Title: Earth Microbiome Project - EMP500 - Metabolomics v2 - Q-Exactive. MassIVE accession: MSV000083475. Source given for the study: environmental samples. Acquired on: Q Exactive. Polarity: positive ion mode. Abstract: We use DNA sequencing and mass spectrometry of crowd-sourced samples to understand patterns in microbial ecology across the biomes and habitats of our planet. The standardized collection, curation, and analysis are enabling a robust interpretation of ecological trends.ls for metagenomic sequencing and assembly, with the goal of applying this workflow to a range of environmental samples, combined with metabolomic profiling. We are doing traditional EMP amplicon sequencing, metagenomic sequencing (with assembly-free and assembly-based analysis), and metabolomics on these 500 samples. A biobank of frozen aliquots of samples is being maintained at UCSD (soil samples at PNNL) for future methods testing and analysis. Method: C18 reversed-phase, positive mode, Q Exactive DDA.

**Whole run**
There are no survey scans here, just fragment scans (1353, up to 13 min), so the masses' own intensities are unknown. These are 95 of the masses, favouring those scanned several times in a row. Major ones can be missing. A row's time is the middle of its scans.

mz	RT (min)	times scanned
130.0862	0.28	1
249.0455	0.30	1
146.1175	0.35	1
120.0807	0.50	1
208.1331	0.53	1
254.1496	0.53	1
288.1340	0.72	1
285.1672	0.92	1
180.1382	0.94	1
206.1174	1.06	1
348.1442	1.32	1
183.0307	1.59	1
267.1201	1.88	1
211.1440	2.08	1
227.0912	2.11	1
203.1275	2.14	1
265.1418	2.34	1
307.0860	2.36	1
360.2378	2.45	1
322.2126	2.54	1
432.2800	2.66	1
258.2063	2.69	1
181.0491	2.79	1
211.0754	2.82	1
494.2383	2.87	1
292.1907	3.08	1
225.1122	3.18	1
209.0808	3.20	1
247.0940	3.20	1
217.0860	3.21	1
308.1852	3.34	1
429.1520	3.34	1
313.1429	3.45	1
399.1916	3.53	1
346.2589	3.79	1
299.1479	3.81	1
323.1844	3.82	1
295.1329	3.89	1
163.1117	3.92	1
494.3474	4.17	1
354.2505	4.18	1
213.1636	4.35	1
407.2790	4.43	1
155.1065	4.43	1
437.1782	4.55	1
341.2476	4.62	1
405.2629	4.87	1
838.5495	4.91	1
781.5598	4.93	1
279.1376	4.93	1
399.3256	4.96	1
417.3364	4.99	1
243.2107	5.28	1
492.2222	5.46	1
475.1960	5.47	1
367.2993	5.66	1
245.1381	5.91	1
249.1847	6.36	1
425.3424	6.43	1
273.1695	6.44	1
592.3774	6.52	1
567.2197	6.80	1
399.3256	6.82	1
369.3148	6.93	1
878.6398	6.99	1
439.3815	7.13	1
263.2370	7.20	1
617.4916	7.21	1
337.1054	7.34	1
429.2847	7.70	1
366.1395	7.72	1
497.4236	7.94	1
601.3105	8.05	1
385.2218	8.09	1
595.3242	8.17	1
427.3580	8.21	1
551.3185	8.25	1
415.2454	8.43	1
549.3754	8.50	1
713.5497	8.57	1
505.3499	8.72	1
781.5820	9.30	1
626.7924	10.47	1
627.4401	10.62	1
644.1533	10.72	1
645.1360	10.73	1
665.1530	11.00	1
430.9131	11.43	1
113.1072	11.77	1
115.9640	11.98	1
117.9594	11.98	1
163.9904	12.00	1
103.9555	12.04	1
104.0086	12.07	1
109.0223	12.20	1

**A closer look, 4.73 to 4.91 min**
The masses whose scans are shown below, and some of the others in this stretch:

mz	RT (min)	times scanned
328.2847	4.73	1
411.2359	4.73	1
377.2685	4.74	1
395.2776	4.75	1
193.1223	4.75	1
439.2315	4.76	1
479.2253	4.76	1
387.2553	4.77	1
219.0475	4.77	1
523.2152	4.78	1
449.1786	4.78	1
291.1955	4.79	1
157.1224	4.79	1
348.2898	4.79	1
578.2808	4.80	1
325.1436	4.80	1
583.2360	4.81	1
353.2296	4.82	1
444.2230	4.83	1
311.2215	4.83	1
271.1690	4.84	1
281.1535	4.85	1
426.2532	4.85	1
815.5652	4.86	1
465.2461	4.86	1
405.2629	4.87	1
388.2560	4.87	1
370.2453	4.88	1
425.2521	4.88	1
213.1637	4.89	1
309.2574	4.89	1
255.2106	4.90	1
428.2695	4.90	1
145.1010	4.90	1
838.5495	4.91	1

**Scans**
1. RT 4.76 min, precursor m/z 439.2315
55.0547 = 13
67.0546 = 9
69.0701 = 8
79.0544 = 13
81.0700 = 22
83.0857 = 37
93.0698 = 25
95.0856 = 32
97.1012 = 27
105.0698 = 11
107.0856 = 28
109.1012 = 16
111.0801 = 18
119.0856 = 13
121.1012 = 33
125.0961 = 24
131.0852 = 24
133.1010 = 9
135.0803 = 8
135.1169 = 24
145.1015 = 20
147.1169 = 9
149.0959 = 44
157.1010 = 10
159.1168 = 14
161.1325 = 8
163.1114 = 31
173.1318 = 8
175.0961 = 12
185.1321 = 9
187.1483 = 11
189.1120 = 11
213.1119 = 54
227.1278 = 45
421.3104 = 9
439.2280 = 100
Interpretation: Candidate ion formulas, none certain: C23H35O8+, score 0.51. Under C23H35O8+: assigned product ions: 227.1278 C12H19O4+, 213.1119 C11H17O4+, 189.1120 C9H17O4+, 187.1483 C14H19+, 185.1321 C14H17+, 175.0961 C8H15O4+, 173.1318 C13H17+, 163.1114 C11H15O+, 161.1325 C12H17+, 159.1168 C12H15+, 157.1010 C12H13+, 149.0959 C10H13O+, 147.1169 C11H15+, 145.1015 C11H13+, 135.1169 C10H15+, 135.0803 C9H11O+, 133.1010 C10H13+, 131.0852 C10H11+, 125.0961 C8H13O+, 121.1012 C9H13+, 119.0856 C9H11+, 111.0801 C7H11O+, 109.1012 C8H13+, 107.0856 C8H11+, 105.0698 C8H9+, 97.1012 C7H13+, 95.0856 C7H11+, 93.0698 C7H9+, 83.0857 C6H11+, 81.0700 C6H9+, 79.0544 C6H7+, 69.0701 C5H9+, 67.0546 C5H7+, 55.0547 C4H7+. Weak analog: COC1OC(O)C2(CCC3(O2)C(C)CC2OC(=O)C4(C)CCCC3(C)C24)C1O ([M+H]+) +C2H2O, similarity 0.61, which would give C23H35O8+.

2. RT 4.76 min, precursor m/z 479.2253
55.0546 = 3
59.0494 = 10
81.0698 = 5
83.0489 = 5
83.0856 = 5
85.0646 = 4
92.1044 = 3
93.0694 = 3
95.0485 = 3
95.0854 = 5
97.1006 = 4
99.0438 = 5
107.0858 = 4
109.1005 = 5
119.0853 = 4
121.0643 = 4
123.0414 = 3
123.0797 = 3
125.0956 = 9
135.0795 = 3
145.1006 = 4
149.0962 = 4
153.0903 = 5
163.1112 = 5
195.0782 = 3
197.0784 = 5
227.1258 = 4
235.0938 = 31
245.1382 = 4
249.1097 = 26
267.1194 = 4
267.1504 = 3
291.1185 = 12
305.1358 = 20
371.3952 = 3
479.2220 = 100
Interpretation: Fragments with one fitting formula: 163.1112 C11H15O+, 149.0962 C10H13O+, 145.1006 C11H13+, 125.0956 C8H13O+, 121.0643 C8H9O+, 119.0853 C9H11+, 107.0858 C8H11+, 99.0438 C5H7O2+, 95.0854 C7H11+, 93.0694 C7H9+, 85.0646 C5H9O+, 83.0856 C6H11+, 83.0489 C5H7O+, 81.0698 C6H9+, 59.0494 C3H7O+, 55.0546 C4H7+.

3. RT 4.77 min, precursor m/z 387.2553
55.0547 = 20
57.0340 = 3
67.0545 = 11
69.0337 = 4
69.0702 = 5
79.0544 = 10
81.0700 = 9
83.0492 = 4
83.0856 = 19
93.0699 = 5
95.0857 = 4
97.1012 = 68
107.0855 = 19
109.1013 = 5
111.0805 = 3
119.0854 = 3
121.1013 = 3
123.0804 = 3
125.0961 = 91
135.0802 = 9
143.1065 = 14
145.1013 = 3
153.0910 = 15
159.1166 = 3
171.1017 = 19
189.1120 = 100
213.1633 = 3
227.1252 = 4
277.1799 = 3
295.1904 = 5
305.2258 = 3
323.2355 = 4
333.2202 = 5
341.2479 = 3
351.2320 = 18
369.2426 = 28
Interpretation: Tentative composition C24H35O4+.
Assigned peaks:
55.0547 C4H7+
67.0545 C5H7+
69.0337 C4H5O+
69.0702 C5H9+
79.0544 C6H7+
81.0700 C6H9+
83.0856 C6H11+
93.0699 C7H9+
95.0857 C7H11+
97.1012 C7H13+
107.0855 C8H11+
109.1013 C8H13+
125.0961 C8H13O+
135.0802 C9H11O+
143.1065 C8H15O2+
153.0910 C9H13O2+
171.1017 C9H15O3+
189.1120 C9H17O4+
295.1904 C17H27O4+ (loss of C7H8)
333.2202 C24H29O+ (loss of 3 H2O)
351.2320 C24H31O2+ (loss of 2 H2O)
369.2426 C24H33O3+ (loss of H2O)

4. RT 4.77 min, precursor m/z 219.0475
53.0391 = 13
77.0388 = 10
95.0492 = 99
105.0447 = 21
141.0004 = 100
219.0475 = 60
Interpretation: [M+H]+ of C12H10O2S, probably Diphenylsulfone, O=S(=O)(c1ccccc1)c1ccccc1. Likely class: Benzene and substituted derivatives.
Candidates for C12H10O2S [M+H]+, with the chance of each:
Diphenylsulfone, O=S(=O)(c1ccccc1)c1ccccc1: 90%
not listed: 10%
Assigned peaks:
53.0391 C4H5+
77.0388 C6H5+ phenyl
95.0492 C6H7O+
141.0004 C6H5O2S+ (piece *S(=O)(=O)c1ccccc1)
219.0475 precursor

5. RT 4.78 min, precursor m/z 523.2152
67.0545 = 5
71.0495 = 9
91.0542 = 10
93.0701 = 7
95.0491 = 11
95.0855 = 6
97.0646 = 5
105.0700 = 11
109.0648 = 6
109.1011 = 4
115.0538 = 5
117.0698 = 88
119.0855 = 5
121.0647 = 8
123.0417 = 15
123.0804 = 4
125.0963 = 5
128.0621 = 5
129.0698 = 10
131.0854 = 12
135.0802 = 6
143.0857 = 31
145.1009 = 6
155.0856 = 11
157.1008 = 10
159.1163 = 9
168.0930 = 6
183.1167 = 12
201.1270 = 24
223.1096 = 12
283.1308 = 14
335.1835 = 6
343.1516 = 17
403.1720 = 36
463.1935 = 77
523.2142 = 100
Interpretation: Likely formula C24H36O11 ([M+Na]+, ion C24H36NaO11+).
Assigned peaks:
67.0545 C5H7+
71.0495 C4H7O+
91.0542 C7H7+
93.0701 C7H9+
95.0491 C6H7O+
95.0855 C7H11+
97.0646 C6H9O+
105.0700 C8H9+
109.0648 C7H9O+
109.1011 C8H13+
115.0538 C9H7+
117.0698 C9H9+
119.0855 C9H11+
121.0647 C8H9O+
123.0417 C5H8NaO2+
123.0804 C8H11O+
125.0963 C8H13O+
129.0698 C10H9+
131.0854 C10H11+
135.0802 C9H11O+
143.0857 C11H11+
145.1009 C11H13+
155.0856 C12H11+
157.1008 C12H13+
159.1163 C12H15+
183.1167 C14H15+
201.1270 C14H17O+
223.1096 C14H16NaO+
283.1308 C16H20NaO3+
335.1835 C17H28NaO5+
343.1516 C18H24NaO5+
403.1720 C20H28NaO7+
463.1935 C22H32NaO9+ (loss of C2H4O2)
523.2142 precursor

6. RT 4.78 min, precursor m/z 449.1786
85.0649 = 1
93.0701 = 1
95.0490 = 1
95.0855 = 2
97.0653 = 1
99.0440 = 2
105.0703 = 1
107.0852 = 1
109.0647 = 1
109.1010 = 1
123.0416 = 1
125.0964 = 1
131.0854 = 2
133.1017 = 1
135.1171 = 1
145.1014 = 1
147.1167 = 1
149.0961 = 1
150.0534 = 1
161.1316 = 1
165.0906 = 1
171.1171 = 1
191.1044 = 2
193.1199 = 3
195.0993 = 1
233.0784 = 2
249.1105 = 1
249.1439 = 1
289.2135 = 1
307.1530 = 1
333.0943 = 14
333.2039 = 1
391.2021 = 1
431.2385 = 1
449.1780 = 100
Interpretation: Tentative composition C23H29O9+. A better scan would help confirm this.

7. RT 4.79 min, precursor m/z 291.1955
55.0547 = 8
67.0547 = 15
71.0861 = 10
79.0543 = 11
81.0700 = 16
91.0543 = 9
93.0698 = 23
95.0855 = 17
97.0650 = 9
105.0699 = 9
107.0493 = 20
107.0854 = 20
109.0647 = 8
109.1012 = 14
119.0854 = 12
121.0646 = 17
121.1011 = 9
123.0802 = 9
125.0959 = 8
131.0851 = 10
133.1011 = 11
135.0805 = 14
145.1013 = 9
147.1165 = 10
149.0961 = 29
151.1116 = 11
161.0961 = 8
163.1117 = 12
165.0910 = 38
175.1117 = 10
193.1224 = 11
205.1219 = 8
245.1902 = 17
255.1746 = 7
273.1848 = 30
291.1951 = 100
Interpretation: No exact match. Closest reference: FA 18:4;O ([M+H-H2O]+ 275.2006), shifted by +15.9949 (+O). Ion formula C18H27O3+. The formula is firmer than the structure.
Assigned peaks:
55.0547 C4H7+
67.0547 C5H7+
79.0543 C6H7+
81.0700 C6H9+
91.0543 C7H7+
93.0698 C7H9+
95.0855 C7H11+
97.0650 C6H9O+
105.0699 C8H9+
107.0493 C7H7O+
107.0854 C8H11+
109.0647 C7H9O+
109.1012 C8H13+
119.0854 C9H11+
121.0646 C8H9O+
121.1011 C9H13+
123.0802 C8H11O+
125.0959 C8H13O+
131.0851 C10H11+
133.1011 C10H13+
135.0805 C9H11O+
145.1013 C11H13+
147.1165 C11H15+
149.0961 C10H13O+
151.1116 C10H15O+
161.0961 C11H13O+
163.1117 C11H15O+
165.0910 C10H13O2+
175.1117 C12H15O+
245.1902 C17H25O+ (loss of CH2O2)
273.1848 C18H25O2+ (loss of H2O)
291.1951 precursor

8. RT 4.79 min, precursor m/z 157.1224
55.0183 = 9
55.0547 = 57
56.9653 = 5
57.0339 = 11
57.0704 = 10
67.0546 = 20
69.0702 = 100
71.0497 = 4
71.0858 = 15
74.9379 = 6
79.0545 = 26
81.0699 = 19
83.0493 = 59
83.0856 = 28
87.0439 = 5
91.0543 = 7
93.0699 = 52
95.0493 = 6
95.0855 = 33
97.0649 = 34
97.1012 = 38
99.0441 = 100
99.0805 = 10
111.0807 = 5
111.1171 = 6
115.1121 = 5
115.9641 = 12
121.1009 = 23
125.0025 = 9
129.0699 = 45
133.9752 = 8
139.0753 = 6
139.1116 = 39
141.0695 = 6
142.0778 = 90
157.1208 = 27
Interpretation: Likely formula C9H16O2 ([M+H]+, ion C9H17O2+).
Candidates for C9H16O2 [M+H]+, with the chance of each:
Delta-nonalactone, CCCCC1CCCC(=O)O1: 8%
Allyl hexanoate, C=CCOC(=O)CCCCC: 4%
not listed: 88%
Assigned peaks:
55.0183 C3H3O+
55.0547 C4H7+
57.0339 C3H5O+
57.0704 C4H9+
67.0546 C5H7+ (loss of C4H10O2)
69.0702 C5H9+ (loss of C4H8O2)
71.0497 C4H7O+ (loss of C5H10O)
71.0858 C5H11+ (loss of C4H6O2)
79.0545 C6H7+
81.0699 C6H9+ (loss of C3H8O2)
83.0493 C5H7O+ (loss of C4H10O)
83.0856 C6H11+ (loss of C3H6O2)
87.0439 C4H7O2+ (loss of C5H10)
91.0543 C7H7+
93.0699 C7H9+
95.0493 C6H7O+
95.0855 C7H11+ (loss of C2H6O2)
97.0649 C6H9O+ (loss of C3H8O)
97.1012 C7H13+ (loss of C2H4O2)
99.0441 C5H7O2+ (loss of C4H10)
99.0805 C6H11O+ (loss of C3H6O)
111.0807 C7H11O+ (loss of C2H6O)
111.1171 C8H15+ (loss of CH2O2)
115.1121 C7H15O+ (loss of C2H2O)
121.1009 C9H13+ (loss of 2 H2O)
139.1116 C9H15O+ (loss of H2O)
157.1208 precursor

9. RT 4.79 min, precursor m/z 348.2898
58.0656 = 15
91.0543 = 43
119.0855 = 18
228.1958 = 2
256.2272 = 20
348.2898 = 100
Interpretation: The ion is C22H38NO2+.
Assigned peaks:
58.0656 C3H8N+
91.0543 C7H7+
119.0855 C9H11+
228.1958 C13H26NO2+
256.2272 C15H30NO2+ (loss of C7H8)
348.2898 precursor

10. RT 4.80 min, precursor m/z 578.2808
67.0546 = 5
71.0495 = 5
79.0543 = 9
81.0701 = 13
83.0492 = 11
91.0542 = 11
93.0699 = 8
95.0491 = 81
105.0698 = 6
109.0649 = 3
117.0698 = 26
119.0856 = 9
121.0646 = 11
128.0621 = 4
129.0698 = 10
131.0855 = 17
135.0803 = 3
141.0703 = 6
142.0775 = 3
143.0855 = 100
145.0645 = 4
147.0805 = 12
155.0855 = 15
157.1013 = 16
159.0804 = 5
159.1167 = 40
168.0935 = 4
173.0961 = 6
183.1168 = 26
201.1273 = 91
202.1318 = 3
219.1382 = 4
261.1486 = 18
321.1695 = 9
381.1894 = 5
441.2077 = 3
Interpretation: Likely formula C26H40O13 ([M+NH4]+, ion C26H44NO13+).
Assigned peaks:
67.0546 C5H7+
71.0495 C4H7O+
79.0543 C6H7+
81.0701 C6H9+
83.0492 C5H7O+
91.0542 C7H7+
93.0699 C7H9+
95.0491 C6H7O+
105.0698 C8H9+
117.0698 C9H9+
119.0856 C9H11+
121.0646 C8H9O+
129.0698 C10H9+
131.0855 C10H11+
141.0703 C11H9+
143.0855 C11H11+
147.0805 C10H11O+
155.0855 C12H11+
157.1013 C12H13+
159.0804 C11H11O+
159.1167 C12H15+
173.0961 C12H13O+
183.1168 C14H15+
201.1273 C14H17O+
219.1382 C14H19O2+
261.1486 C16H21O3+
321.1695 C18H25O5+
381.1894 C20H29O7+

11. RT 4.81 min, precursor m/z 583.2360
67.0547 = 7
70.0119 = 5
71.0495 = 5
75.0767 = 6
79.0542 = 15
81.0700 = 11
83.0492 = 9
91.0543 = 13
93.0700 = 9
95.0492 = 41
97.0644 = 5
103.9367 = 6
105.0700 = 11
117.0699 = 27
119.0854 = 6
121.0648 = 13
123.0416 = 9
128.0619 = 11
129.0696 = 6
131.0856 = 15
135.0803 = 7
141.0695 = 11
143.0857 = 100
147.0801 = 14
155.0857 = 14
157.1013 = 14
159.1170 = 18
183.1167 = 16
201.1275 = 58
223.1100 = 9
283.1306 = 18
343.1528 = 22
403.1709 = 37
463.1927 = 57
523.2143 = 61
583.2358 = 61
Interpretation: Elutes with scan 10, and the two masses fit one molecule, C26H40O13, as [M+NH4]+ there and [M+Na]+ here. The ion is then C26H40NaO13+.
Assigned peaks:
67.0547 C5H7+
71.0495 C4H7O+
79.0542 C6H7+
81.0700 C6H9+
83.0492 C5H7O+
91.0543 C7H7+
93.0700 C7H9+
95.0492 C6H7O+
97.0644 C6H9O+
105.0700 C8H9+
117.0699 C9H9+
119.0854 C9H11+
121.0648 C8H9O+
123.0416 C5H8NaO2+
128.0619 C10H8+•
129.0696 C10H9+
131.0856 C10H11+
135.0803 C9H11O+
141.0695 C11H9+
143.0857 C11H11+
147.0801 C10H11O+
155.0857 C12H11+
157.1013 C12H13+
159.1170 C12H15+
183.1167 C14H15+
201.1275 C14H17O+
223.1100 C14H16NaO+
283.1306 C16H20NaO3+
463.1927 C22H32NaO9+
523.2143 C24H36NaO11+ (loss of C2H4O2)
583.2358 precursor

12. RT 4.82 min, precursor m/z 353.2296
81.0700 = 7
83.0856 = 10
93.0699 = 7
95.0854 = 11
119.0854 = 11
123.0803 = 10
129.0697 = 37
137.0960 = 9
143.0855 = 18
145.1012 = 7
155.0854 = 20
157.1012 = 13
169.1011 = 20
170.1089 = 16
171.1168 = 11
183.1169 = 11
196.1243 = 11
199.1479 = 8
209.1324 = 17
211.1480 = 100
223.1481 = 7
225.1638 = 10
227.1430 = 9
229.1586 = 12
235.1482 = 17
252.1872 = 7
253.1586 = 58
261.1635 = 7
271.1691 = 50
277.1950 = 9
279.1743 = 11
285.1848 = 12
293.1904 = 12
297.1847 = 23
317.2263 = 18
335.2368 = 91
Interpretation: Tentative composition C18H34NaO5+. A better scan would help confirm this.

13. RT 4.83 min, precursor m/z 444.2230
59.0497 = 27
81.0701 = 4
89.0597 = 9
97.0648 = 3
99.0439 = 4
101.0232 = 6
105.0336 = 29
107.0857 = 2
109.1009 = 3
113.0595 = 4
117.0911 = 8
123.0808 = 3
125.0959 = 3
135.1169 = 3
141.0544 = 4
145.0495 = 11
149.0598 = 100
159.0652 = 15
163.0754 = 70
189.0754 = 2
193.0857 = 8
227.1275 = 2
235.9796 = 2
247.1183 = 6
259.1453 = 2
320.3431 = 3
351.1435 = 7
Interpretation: Likely formula C21H30O9 ([M+NH4]+, ion C21H34NO9+).
Assigned peaks:
59.0497 C3H7O+
89.0597 C4H9O2+
101.0232 C4H5O3+
105.0336 C7H5O+
117.0911 C6H13O2+
145.0495 C6H9O4+
149.0598 C9H9O2+
159.0652 C7H11O4+
163.0754 C10H11O2+
193.0857 C11H13O3+
247.1183 C11H19O6+
351.1435 C18H23O7+

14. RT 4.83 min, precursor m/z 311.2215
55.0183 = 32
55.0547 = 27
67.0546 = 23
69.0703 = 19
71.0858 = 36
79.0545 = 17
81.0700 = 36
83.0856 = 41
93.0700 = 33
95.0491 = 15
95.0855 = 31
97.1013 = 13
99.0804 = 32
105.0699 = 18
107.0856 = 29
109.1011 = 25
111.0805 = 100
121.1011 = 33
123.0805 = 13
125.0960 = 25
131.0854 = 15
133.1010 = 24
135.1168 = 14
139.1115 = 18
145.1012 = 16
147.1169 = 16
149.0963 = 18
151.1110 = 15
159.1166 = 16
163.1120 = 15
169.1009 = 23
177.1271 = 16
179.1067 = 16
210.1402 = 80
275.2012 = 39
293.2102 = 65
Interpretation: The ion is C18H31O4+.
Assigned peaks:
55.0183 C3H3O+
55.0547 C4H7+
67.0546 C5H7+
69.0703 C5H9+
71.0858 C5H11+
79.0545 C6H7+
81.0700 C6H9+
83.0856 C6H11+
93.0700 C7H9+
95.0491 C6H7O+
95.0855 C7H11+
97.1013 C7H13+
99.0804 C6H11O+
105.0699 C8H9+
107.0856 C8H11+
109.1011 C8H13+
111.0805 C7H11O+
121.1011 C9H13+
123.0805 C8H11O+
125.0960 C8H13O+
131.0854 C10H11+
133.1010 C10H13+
135.1168 C10H15+
139.1115 C9H15O+
145.1012 C11H13+
147.1169 C11H15+
149.0963 C10H13O+
151.1110 C10H15O+
159.1166 C12H15+
163.1120 C11H15O+
169.1009 C13H13+
177.1271 C12H17O+
179.1067 C11H15O2+
210.1402 C16H18+•
275.2012 C18H27O2+ (loss of 2 H2O)
293.2102 C18H29O3+ (loss of H2O)

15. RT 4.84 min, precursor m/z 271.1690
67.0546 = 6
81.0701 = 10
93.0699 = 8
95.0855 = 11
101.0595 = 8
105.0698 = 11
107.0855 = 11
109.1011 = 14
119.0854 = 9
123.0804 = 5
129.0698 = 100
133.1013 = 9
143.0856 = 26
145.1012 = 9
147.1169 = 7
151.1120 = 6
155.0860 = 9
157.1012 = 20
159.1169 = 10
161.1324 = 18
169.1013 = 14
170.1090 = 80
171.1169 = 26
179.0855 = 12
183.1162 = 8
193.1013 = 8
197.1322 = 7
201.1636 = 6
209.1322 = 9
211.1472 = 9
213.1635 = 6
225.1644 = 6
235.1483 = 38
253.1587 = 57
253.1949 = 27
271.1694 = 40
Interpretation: The ion is C18H23O2+.
Assigned peaks:
67.0546 C5H7+
81.0701 C6H9+
93.0699 C7H9+
95.0855 C7H11+
101.0595 C5H9O2+
105.0698 C8H9+
107.0855 C8H11+
109.1011 C8H13+
119.0854 C9H11+
123.0804 C8H11O+
129.0698 C10H9+
133.1013 C10H13+
143.0856 C11H11+
145.1012 C11H13+
147.1169 C11H15+
151.1120 C10H15O+
155.0860 C12H11+
157.1012 C12H13+
159.1169 C12H15+
161.1324 C12H17+
169.1013 C13H13+
170.1090 C13H14+•
171.1169 C13H15+
183.1162 C14H15+ (loss of C4H8O2)
193.1013 C15H13+
197.1322 C15H17+ (loss of C3H6O2)
201.1636 C15H21+ (loss of C3H2O2)
209.1322 C16H17+ (loss of C2H6O2)
211.1472 C16H19+ (loss of C2H4O2)
213.1635 C16H21+ (loss of C2H2O2)
225.1644 C17H21+ (loss of CH2O2)
235.1483 C18H19+ (loss of 2 H2O)
253.1587 C18H21O+ (loss of H2O)
271.1694 precursor

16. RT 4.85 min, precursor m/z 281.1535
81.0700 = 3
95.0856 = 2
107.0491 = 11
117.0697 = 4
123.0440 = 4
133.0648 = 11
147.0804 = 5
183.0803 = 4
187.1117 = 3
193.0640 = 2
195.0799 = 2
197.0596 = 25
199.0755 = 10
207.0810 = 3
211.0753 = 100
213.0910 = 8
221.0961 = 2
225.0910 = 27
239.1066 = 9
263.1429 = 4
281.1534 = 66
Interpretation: The ion is C19H21O2+.
Assigned peaks:
107.0491 C7H7O+
117.0697 C9H9+
133.0648 C9H9O+
147.0804 C10H11O+
183.0803 C13H11O+ (loss of C6H10O)
197.0596 C13H9O2+ (loss of C6H12)
199.0755 C13H11O2+ (loss of C6H10)
211.0753 C14H11O2+ (loss of C5H10)
213.0910 C14H13O2+ (loss of C5H8)
225.0910 C15H13O2+ (loss of C4H8)
239.1066 C16H15O2+ (loss of C3H6)
263.1429 C19H19O+ (loss of H2O)
281.1534 precursor

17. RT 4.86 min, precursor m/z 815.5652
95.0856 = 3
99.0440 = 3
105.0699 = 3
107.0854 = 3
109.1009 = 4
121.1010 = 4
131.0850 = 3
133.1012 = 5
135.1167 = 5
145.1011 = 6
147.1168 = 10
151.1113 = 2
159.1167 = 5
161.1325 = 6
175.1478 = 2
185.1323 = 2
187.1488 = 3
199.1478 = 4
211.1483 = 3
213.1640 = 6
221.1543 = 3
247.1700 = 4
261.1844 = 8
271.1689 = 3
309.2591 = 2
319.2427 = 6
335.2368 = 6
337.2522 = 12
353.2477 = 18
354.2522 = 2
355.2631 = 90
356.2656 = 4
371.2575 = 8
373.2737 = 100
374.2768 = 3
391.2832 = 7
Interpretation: Fragments with one fitting formula: 161.1325 C12H17+, 159.1167 C12H15+, 147.1168 C11H15+, 145.1011 C11H13+, 133.1012 C10H13+.

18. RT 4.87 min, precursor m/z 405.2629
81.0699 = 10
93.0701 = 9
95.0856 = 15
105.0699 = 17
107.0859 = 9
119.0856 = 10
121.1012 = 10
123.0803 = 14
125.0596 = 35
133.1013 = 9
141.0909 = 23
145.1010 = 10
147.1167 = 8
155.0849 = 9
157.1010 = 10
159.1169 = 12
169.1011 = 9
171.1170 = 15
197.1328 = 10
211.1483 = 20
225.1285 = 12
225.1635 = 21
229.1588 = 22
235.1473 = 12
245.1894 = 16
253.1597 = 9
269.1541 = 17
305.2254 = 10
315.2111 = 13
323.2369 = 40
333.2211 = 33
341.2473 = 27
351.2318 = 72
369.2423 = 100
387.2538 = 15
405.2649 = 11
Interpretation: Likely formula C24H36O5 ([M+H]+, ion C24H37O5+).
Candidates for C24H36O5 [M+H]+, with the chance of each:
12alpha-hydroxy-3,7-diketocholanic acid, CC(CCC(=O)O)C1CCC2C3C(=O)CC4CC(=O)CCC4(C)C3CC(O)C12C: 15%
3alpha,12alpha-Dihydroxy-6-oxo-5beta-chol-7-en-24-oic Acid, CC(CCC(=O)O)C1CCC2C3=CC(=O)C4CC(O)CCC4(C)C3CC(O)C21C: 9%
6,7-diketolithocholic acid, CC(CCC(=O)O)C1CCC2C3C(=O)C(=O)C4CC(O)CCC4(C)C3CCC12C: 4%
3alpha-Hydroxy-1,7-dioxo-5beta-cholan-24-oic Acid, CC(CCC(=O)O)C1CCC2C3C(=O)CC4CC(O)CC(=O)C4(C)C3CCC12C: 4%
2beta,3beta-Dihydroxy-6-oxo-5alpha-chol-7-en-24-oic acid, CC(CCC(=O)O)C1CCC2C3=CC(=O)C4CC(O)C(O)CC4(C)C3CCC21C: 3%
not listed: 65%
Assigned peaks:
81.0699 C6H9+
93.0701 C7H9+
95.0856 C7H11+
105.0699 C8H9+
107.0859 C8H11+
119.0856 C9H11+
121.1012 C9H13+
123.0803 C8H11O+
125.0596 C7H9O2+
133.1013 C10H13+
141.0909 C8H13O2+
145.1010 C11H13+
147.1167 C11H15+
155.0849 C12H11+
157.1010 C12H13+
159.1169 C12H15+
169.1011 C13H13+
171.1170 C13H15+
197.1328 C15H17+
211.1483 C16H19+
225.1635 C17H21+
229.1588 C16H21O+
245.1894 C17H25O+
305.2254 C23H29+
315.2111 C24H27+
323.2369 C23H31O+
333.2211 C24H29O+
341.2473 C23H33O2+ (loss of CH2O2 + H2O)
351.2318 C24H31O2+ (loss of 3 H2O)
369.2423 C24H33O3+ (loss of 2 H2O)
387.2538 C24H35O4+ (loss of H2O)
405.2649 precursor

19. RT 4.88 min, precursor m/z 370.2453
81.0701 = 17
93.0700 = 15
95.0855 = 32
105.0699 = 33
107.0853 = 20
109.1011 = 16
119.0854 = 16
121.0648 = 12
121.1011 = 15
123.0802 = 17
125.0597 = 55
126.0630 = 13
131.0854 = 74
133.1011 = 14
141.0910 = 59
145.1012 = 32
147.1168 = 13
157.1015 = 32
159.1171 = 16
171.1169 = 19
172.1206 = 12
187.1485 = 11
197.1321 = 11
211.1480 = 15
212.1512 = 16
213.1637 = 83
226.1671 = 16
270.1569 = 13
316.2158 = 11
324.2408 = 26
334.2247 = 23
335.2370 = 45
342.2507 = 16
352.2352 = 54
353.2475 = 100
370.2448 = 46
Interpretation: Tentative composition C24H33O3+. What was isolated is the M+1 isotope of that ion.

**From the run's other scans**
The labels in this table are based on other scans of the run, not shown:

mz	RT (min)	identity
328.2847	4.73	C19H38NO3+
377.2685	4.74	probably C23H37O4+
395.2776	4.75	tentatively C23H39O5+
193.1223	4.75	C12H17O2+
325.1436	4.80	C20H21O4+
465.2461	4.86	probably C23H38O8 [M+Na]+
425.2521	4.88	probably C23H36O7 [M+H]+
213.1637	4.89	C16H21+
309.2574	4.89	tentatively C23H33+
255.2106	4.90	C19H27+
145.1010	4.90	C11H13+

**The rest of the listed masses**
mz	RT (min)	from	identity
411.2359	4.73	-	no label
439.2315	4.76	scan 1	no label
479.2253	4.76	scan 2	no label
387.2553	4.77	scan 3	tentatively C24H35O4+
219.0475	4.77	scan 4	likely Diphenylsulfone, C12H10O2S [M+H]+, usually a lab contaminant
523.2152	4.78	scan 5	probably C24H36O11 [M+Na]+
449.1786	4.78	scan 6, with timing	tentatively C23H29O9+, though it may just be [M+Na]+ of the molecule that gives 444.2230 (C21H30O9)
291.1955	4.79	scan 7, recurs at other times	C18H27O3+ (perhaps background, or a peak's tail)
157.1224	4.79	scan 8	probably C9H16O2 [M+H]+
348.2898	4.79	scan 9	C22H38NO2+
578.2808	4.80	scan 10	probably C26H40O13 [M+NH4]+
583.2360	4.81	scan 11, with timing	probably [M+Na]+ of the molecule that gives 578.2808 (C26H40O13)
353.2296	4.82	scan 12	tentatively C18H34NaO5+
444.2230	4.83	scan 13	probably C21H30O9 [M+NH4]+
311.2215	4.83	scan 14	C18H31O4+
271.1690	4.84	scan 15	C18H23O2+
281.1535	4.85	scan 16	C19H21O2+
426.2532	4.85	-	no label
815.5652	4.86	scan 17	no label
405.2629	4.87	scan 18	probably C24H36O5 [M+H]+
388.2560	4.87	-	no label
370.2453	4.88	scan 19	perhaps an isotope peak of C24H33O3+
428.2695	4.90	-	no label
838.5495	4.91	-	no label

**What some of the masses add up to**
- At 4.80 min, 2 masses probably come from one molecule, C26H40O13: 578.2808 [M+NH4]+ and 583.2360 [M+Na]+.